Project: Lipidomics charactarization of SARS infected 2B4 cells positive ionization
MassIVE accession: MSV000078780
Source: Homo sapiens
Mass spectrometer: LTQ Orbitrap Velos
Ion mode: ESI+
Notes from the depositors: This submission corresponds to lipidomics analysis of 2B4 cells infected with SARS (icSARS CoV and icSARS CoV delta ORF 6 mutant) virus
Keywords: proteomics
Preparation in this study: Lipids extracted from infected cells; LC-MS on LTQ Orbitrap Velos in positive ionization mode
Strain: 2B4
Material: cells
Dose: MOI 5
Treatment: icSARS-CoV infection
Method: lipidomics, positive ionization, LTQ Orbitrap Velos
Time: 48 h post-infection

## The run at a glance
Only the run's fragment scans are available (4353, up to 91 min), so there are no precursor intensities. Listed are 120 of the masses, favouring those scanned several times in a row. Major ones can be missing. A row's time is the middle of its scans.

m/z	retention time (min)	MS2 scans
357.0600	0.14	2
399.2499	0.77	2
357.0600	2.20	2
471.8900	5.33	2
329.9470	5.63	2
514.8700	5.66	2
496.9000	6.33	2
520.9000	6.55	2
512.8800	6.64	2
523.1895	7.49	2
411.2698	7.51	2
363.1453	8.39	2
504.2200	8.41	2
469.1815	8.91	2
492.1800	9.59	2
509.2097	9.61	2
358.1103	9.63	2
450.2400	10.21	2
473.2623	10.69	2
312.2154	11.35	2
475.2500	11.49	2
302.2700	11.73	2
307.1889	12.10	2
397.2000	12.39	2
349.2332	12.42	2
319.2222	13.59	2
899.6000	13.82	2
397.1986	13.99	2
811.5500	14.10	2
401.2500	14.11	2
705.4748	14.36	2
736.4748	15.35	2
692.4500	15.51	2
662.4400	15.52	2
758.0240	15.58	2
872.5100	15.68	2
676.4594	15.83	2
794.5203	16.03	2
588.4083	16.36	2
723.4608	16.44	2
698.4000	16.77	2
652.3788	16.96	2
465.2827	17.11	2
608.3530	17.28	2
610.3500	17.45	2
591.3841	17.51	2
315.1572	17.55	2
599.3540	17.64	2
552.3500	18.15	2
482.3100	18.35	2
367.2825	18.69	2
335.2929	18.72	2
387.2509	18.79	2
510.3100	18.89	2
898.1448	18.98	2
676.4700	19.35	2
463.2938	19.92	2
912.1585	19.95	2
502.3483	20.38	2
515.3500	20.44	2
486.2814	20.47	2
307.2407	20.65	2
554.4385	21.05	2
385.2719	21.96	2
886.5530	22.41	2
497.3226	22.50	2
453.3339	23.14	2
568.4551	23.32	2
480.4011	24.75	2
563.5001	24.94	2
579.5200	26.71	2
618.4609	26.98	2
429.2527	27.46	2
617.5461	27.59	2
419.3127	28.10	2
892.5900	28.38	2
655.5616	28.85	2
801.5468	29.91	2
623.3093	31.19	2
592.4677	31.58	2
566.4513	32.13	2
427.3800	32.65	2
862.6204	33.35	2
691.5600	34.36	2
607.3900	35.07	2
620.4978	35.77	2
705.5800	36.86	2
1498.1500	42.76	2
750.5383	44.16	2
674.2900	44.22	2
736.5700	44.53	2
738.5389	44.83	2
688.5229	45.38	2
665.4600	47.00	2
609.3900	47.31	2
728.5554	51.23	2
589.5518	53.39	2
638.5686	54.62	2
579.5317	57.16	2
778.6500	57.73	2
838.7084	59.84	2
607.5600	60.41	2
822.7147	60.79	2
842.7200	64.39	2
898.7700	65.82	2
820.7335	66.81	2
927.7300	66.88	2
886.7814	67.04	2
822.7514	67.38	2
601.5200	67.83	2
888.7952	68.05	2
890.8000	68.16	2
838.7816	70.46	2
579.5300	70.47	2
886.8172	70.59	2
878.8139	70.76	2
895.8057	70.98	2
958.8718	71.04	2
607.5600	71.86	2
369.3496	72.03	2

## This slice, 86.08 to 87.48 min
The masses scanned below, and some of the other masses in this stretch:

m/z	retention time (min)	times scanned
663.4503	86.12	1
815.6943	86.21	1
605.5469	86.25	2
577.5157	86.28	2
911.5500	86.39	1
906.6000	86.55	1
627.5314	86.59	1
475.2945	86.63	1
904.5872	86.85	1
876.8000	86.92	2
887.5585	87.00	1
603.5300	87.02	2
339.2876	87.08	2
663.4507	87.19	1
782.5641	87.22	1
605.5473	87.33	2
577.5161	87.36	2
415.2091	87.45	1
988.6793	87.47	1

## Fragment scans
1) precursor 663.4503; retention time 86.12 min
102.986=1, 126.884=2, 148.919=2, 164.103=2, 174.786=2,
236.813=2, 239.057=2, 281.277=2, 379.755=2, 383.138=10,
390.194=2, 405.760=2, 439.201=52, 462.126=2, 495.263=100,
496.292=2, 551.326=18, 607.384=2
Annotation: Level 2: Tris(2,4-di-tert-butylphenyl)phosphate | C42H63O4P | [M+H]+ | CC(C)(C)c1ccc(OP(=O)(Oc2ccc(C(C)(C)C)cc2C(C)(C)C)Oc2ccc(C(C)(C)C)cc2C(C)(C)C)c(C(C)(C)C)c1. Compound class: Organic phosphoric acids and derivatives.
Assigned peaks:
- 383.138 = C22H24O4P+
- 439.201 = C26H32O4P+
- 495.263 = C30H40O4P+
- 551.326 = C34H48O4P+

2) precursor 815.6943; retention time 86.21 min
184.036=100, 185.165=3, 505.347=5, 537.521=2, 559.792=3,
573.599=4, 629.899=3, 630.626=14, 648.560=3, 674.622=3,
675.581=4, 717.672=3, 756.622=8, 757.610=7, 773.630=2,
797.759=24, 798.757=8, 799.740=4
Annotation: Best ion formula, uncertain: C47H96N2O6P+. Estimated probability 0.77.
Assigned peaks:
- 184.036 = C4H11NO5P+
- 756.622 = C44H87NO6P+

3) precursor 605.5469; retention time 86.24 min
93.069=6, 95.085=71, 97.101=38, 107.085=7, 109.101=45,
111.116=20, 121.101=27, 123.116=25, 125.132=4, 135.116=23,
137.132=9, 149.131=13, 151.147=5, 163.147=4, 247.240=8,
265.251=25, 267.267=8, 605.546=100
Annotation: Ion C39H73O4+, likely [M+H-H2O]+ of C39H74O5; structure open. Estimated probability 0.95. Class: Glycerolipids.
Assigned peaks:
- 93.069 = C7H9+
- 95.085 = C7H11+
- 97.101 = C7H13+
- 107.085 = C8H11+
- 109.101 = C8H13+
- 111.116 = C8H15+
- 121.101 = C9H13+
- 123.116 = C9H15+
- 125.132 = C9H17+
- 135.116 = C10H15+
- 137.132 = C10H17+
- 149.131 = C11H17+
- 151.147 = C11H19+
- 163.147 = C12H19+
- 247.240 = C18H31+
- 265.251 = C18H33O+
- 267.267 = C18H35O+
- 605.546 = C39H73O4+ precursor

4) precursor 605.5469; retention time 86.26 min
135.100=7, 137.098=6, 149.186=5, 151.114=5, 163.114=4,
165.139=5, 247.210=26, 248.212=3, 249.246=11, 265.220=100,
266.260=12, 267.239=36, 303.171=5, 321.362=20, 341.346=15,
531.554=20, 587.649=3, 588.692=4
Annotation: Best ion formula, uncertain: C39H73O4+.

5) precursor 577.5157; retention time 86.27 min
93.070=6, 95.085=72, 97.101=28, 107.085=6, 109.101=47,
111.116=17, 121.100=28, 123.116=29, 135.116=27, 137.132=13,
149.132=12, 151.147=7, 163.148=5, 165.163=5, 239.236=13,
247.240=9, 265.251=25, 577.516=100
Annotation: Ion formula C37H69O4+; adduct and structure open. Estimated probability 1.00. Class: Glycerolipids.
Assigned peaks:
- 93.070 = C7H9+
- 95.085 = C7H11+
- 97.101 = C7H13+
- 107.085 = C8H11+
- 109.101 = C8H13+
- 111.116 = C8H15+
- 121.100 = C9H13+
- 123.116 = C9H15+
- 135.116 = C10H15+
- 137.132 = C10H17+
- 149.132 = C11H17+
- 151.147 = C11H19+
- 163.148 = C12H19+
- 165.163 = C12H21+
- 239.236 = C16H31O+
- 247.240 = C18H31+
- 265.251 = C18H33O+
- 577.516 = C37H69O4+ precursor

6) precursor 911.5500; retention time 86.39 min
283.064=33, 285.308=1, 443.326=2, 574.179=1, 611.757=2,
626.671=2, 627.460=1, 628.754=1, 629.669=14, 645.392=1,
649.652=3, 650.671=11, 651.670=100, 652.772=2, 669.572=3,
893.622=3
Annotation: Best ion formula, uncertain: C49H82O13P+. The selected precursor is its M+2 isotope peak.

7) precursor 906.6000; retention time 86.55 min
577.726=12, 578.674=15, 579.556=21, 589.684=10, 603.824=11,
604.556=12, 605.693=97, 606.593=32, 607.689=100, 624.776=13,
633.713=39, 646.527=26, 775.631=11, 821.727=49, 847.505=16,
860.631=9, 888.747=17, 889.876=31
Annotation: Best ion formula, uncertain: C47H89NO13P+. This ion alone may not settle the call. Some main peaks are unassigned, so the spectrum may be mixed.

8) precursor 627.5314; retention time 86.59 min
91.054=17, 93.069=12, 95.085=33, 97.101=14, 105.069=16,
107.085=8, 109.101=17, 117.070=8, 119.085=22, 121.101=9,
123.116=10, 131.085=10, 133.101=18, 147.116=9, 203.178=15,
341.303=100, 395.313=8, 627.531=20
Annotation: Ion C41H71O4+, likely [M+H-H2O]+ of C41H72O5; structure open. Estimated probability 0.95. Class: Glycerolipids.
Assigned peaks:
- 91.054 = C7H7+
- 93.069 = C7H9+
- 95.085 = C7H11+
- 97.101 = C7H13+
- 105.069 = C8H9+
- 107.085 = C8H11+
- 109.101 = C8H13+
- 117.070 = C9H9+
- 119.085 = C9H11+
- 121.101 = C9H13+
- 123.116 = C9H15+
- 131.085 = C10H11+
- 133.101 = C10H13+
- 147.116 = C11H15+
- 203.178 = C15H23+
- 341.303 = C21H41O3+
- 395.313 = C24H43O4+
- 627.531 = C41H71O4+ precursor

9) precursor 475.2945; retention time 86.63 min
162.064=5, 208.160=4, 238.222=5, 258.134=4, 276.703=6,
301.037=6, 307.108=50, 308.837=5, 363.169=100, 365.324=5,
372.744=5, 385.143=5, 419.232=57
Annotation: Ion C28H44O4P+, likely [M+H]+ of C28H43O4P; structure open. Estimated probability 0.95. Class: Organic phosphoric acids and derivatives.
Assigned peaks:
- 307.108 = C16H20O4P+
- 363.169 = C20H28O4P+
- 419.232 = C24H36O4P+
Chance of each structure for C28H43O4P [M+H]+:
- bis(2,4-ditert-butylphenyl) hydrogen phosphate, CC(C)(C)c1ccc(OP(=O)(O)Oc2ccc(C(C)(C)C)cc2C(C)(C)C)c(C(C)(C)C)c1 34%
- not listed 66%

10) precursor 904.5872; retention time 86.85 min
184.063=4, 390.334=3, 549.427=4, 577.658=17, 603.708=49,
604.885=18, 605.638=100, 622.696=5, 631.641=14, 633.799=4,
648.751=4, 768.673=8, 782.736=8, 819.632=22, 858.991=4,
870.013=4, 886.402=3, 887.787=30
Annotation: Best ion formula, uncertain: C47H87NO13P+.

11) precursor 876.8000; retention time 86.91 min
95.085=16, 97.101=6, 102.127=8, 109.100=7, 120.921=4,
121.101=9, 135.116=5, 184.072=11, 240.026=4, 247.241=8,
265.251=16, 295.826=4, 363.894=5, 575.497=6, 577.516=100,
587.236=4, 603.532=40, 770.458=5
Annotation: triacylglycerol; TG 52:2; C55H102O6; [M+NH4]+. Sum composition; the individual chains are not resolved.
Assigned peaks:
- 95.085 = C7H11+
- 97.101 = C7H13+
- 102.127 = C6H16N+
- 109.100 = C8H13+
- 121.101 = C9H13+
- 135.116 = C10H15+
- 247.241 = C18H31+
- 265.251 = C18H33O+
- 577.516 = C37H69O4+
- 603.532 = C39H71O4+

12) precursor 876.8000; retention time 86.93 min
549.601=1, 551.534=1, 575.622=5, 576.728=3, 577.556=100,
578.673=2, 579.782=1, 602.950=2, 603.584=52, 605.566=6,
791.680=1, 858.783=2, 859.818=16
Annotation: Ion formula C55H106NO6+; adduct and structure open. This scan alone may not settle the call.

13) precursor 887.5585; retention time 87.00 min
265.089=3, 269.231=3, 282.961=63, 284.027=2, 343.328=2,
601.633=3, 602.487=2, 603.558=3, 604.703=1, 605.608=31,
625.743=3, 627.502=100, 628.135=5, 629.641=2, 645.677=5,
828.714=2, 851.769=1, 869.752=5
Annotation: Tentatively the lipid PI 38:4 (C47H83O13P, [M+H]+). This scan alone may not settle the call. Estimated probability 0.69.

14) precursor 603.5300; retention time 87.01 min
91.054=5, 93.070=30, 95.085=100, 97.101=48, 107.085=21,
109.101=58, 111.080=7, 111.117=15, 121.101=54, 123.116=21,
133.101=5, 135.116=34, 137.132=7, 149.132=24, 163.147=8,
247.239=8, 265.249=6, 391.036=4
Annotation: Ion C39H71O4+, likely [M+H-H2O]+ of C39H72O5; structure open. Estimated probability 0.94. Class: Glycerolipids.
Assigned peaks:
- 91.054 = C7H7+
- 93.070 = C7H9+
- 95.085 = C7H11+
- 97.101 = C7H13+
- 107.085 = C8H11+
- 109.101 = C8H13+
- 111.080 = C7H11O+
- 111.117 = C8H15+
- 121.101 = C9H13+
- 123.116 = C9H15+
- 133.101 = C10H13+
- 135.116 = C10H15+
- 137.132 = C10H17+
- 149.132 = C11H17+
- 163.147 = C12H19+

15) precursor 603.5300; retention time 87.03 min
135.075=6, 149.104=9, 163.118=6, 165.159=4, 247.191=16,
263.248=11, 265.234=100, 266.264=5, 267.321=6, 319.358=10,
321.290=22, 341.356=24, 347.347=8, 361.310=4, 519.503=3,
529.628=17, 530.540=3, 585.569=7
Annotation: Ion formula C39H71O4+; adduct and structure open. This scan alone may not settle the call. Some main peaks are unassigned, so the spectrum may be mixed.

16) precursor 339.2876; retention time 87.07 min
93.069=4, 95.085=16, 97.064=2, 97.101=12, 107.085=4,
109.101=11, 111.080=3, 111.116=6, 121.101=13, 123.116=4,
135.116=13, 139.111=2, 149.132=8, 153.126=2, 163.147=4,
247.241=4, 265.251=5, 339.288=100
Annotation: Ion formula C21H39O3+; adduct and structure open. Estimated probability 1.00.
Assigned peaks:
- 93.069 = C7H9+
- 95.085 = C7H11+
- 97.064 = C6H9O+
- 97.101 = C7H13+
- 107.085 = C8H11+
- 109.101 = C8H13+
- 111.080 = C7H11O+
- 111.116 = C8H15+
- 121.101 = C9H13+
- 123.116 = C9H15+
- 135.116 = C10H15+
- 139.111 = C9H15O+
- 149.132 = C11H17+
- 153.126 = C10H17O+
- 163.147 = C12H19+
- 247.241 = C18H31+
- 265.251 = C18H33O+
- 339.288 = C21H39O3+ precursor

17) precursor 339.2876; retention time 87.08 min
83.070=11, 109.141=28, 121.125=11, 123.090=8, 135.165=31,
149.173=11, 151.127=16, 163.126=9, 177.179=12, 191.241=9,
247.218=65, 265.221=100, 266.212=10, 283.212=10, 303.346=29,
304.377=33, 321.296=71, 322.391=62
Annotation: Ion formula C21H39O3+; adduct and structure open. This scan alone may not settle the call. Some main peaks are unassigned, so the spectrum may be mixed.

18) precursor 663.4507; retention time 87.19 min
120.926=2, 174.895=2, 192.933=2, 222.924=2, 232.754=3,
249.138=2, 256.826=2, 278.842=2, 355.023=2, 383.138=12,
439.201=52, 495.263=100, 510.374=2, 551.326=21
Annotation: [M+H]+ of C42H63O4P; probably Tris(2,4-di-tert-butylphenyl)phosphate, CC(C)(C)c1ccc(OP(=O)(Oc2ccc(C(C)(C)C)cc2C(C)(C)C)Oc2ccc(C(C)(C)C)cc2C(C)(C)C)c(C(C)(C)C)c1 or a near isomer. Estimated probability 0.82. Class: Organic phosphoric acids and derivatives.
Assigned peaks:
- 383.138 = C22H24O4P+
- 439.201 = C26H32O4P+
- 495.263 = C30H40O4P+
- 551.326 = C34H48O4P+
Chance of each structure for C42H63O4P [M+H]+:
- Tris(2,4-di-tert-butylphenyl)phosphate, CC(C)(C)c1ccc(OP(=O)(Oc2ccc(C(C)(C)C)cc2C(C)(C)C)Oc2ccc(C(C)(C)C)cc2C(C)(C)C)c(C(C)(C)C)c1 43%
- tris(3,5-ditert-butylphenyl) phosphate, CC(C)(C)c1cc(OP(=O)(Oc2cc(C(C)(C)C)cc(C(C)(C)C)c2)Oc2cc(C(C)(C)C)cc(C(C)(C)C)c2)cc(C(C)(C)C)c1 3%
- not listed 54%

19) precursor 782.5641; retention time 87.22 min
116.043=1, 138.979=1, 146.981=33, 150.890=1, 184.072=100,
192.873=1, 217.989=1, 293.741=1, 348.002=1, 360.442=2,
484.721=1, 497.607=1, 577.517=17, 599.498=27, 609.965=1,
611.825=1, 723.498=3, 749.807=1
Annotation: Ion formula C42H82NNaO8P+; adduct and structure open. Estimated probability 0.97. Class: Glycerophospholipids.
Assigned peaks:
- 146.981 = C2H5NaO4P+
- 577.517 = C37H69O4+
- 599.498 = C37H68NaO4+

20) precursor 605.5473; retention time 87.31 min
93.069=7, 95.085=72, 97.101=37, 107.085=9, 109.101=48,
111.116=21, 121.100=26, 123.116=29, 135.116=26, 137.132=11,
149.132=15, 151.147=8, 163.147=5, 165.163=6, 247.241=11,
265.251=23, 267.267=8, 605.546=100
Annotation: Ion C39H73O4+, likely [M+H-H2O]+ of C39H74O5; structure open. Estimated probability 0.95. Class: Glycerolipids.
Assigned peaks:
- 93.069 = C7H9+
- 95.085 = C7H11+
- 97.101 = C7H13+
- 107.085 = C8H11+
- 109.101 = C8H13+
- 111.116 = C8H15+
- 121.100 = C9H13+
- 123.116 = C9H15+
- 135.116 = C10H15+
- 137.132 = C10H17+
- 149.132 = C11H17+
- 151.147 = C11H19+
- 163.147 = C12H19+
- 165.163 = C12H21+
- 247.241 = C18H31+
- 265.251 = C18H33O+
- 267.267 = C18H35O+
- 605.546 = C39H73O4+ precursor

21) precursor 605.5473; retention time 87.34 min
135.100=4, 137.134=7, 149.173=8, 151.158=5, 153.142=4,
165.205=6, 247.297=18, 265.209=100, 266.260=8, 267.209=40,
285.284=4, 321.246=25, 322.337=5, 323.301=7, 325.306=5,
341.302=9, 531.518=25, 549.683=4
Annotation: Best ion formula, uncertain: C39H73O4+.

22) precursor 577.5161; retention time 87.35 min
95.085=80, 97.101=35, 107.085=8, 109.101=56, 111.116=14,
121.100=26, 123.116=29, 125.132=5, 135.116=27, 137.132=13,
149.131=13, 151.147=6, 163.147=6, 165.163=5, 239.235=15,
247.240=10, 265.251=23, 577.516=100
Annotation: Ion formula C37H69O4+; adduct and structure open. Estimated probability 1.00. Class: Glycerolipids.
Assigned peaks:
- 95.085 = C7H11+
- 97.101 = C7H13+
- 107.085 = C8H11+
- 109.101 = C8H13+
- 111.116 = C8H15+
- 121.100 = C9H13+
- 123.116 = C9H15+
- 125.132 = C9H17+
- 135.116 = C10H15+
- 137.132 = C10H17+
- 149.131 = C11H17+
- 151.147 = C11H19+
- 163.147 = C12H19+
- 165.163 = C12H21+
- 239.235 = C16H31O+
- 247.240 = C18H31+
- 265.251 = C18H33O+
- 577.516 = C37H69O4+ precursor

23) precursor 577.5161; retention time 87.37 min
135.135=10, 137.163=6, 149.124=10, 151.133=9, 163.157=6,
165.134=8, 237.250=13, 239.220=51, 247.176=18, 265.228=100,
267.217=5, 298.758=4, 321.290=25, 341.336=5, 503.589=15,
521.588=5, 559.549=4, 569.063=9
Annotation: Ion formula C37H69O4+; adduct and structure open. This scan alone may not settle the call.

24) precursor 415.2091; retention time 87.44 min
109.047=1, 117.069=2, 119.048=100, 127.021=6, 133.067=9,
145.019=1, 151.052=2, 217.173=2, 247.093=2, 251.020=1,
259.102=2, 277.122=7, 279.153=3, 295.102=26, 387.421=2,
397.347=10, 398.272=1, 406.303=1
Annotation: Best ion formula, uncertain: C24H31O6+. Estimated probability 0.55.
Assigned peaks:
- 119.048 = C8H7O+
Chance of each structure for C24H30O6 [M+H]+:
- Cc1cccc(C(=O)OOC(C)(C)CCC(C)(C)OOC(=O)c2cccc(C)c2)c1 13%
- not listed 87%

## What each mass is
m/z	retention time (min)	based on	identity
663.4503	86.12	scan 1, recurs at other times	putatively Tris(2,4-di-tert-butylphenyl)phosphate, C42H63O4P [M+H]+, usually a lab contaminant (perhaps background, or a peak's tail)
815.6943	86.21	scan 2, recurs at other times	tentatively C47H96N2O6P+ (perhaps background, or a peak's tail)
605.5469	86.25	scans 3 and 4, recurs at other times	probably C39H74O5 [M+H-H2O]+ (perhaps background, or a peak's tail)
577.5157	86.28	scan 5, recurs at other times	C37H69O4+ (perhaps background, or a peak's tail)
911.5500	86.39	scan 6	perhaps an isotope peak of C49H82O13P+
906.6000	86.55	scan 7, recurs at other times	tentatively C47H89NO13P+ (the spectrum may be mixed) (perhaps background, or a peak's tail)
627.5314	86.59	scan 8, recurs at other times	probably C41H72O5 [M+H-H2O]+ (perhaps background, or a peak's tail)
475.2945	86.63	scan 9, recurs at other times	probably C28H43O4P [M+H]+ (perhaps background, or a peak's tail)
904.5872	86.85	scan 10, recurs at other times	tentatively C47H87NO13P+ (perhaps background, or a peak's tail)
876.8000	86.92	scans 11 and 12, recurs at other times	TG 52:2, C55H102O6 [M+NH4]+ (perhaps background, or a peak's tail)
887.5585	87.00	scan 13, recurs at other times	tentatively PI 38:4, C47H83O13P [M+H]+ (perhaps background, or a peak's tail)
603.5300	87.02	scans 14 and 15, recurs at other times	probably C39H72O5 [M+H-H2O]+ (perhaps background, or a peak's tail)
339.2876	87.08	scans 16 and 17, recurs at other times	C21H39O3+ (perhaps background, or a peak's tail)
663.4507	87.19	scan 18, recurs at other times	likely Tris(2,4-di-tert-butylphenyl)phosphate or an isomer, C42H63O4P [M+H]+, usually a lab contaminant (perhaps background, or a peak's tail)
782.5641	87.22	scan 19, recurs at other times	C42H82NNaO8P+ (perhaps background, or a peak's tail)
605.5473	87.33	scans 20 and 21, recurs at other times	probably C39H74O5 [M+H-H2O]+ (perhaps background, or a peak's tail)
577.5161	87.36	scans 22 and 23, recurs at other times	C37H69O4+ (perhaps background, or a peak's tail)
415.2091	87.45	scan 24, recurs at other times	tentatively C24H31O6+ (perhaps background, or a peak's tail)
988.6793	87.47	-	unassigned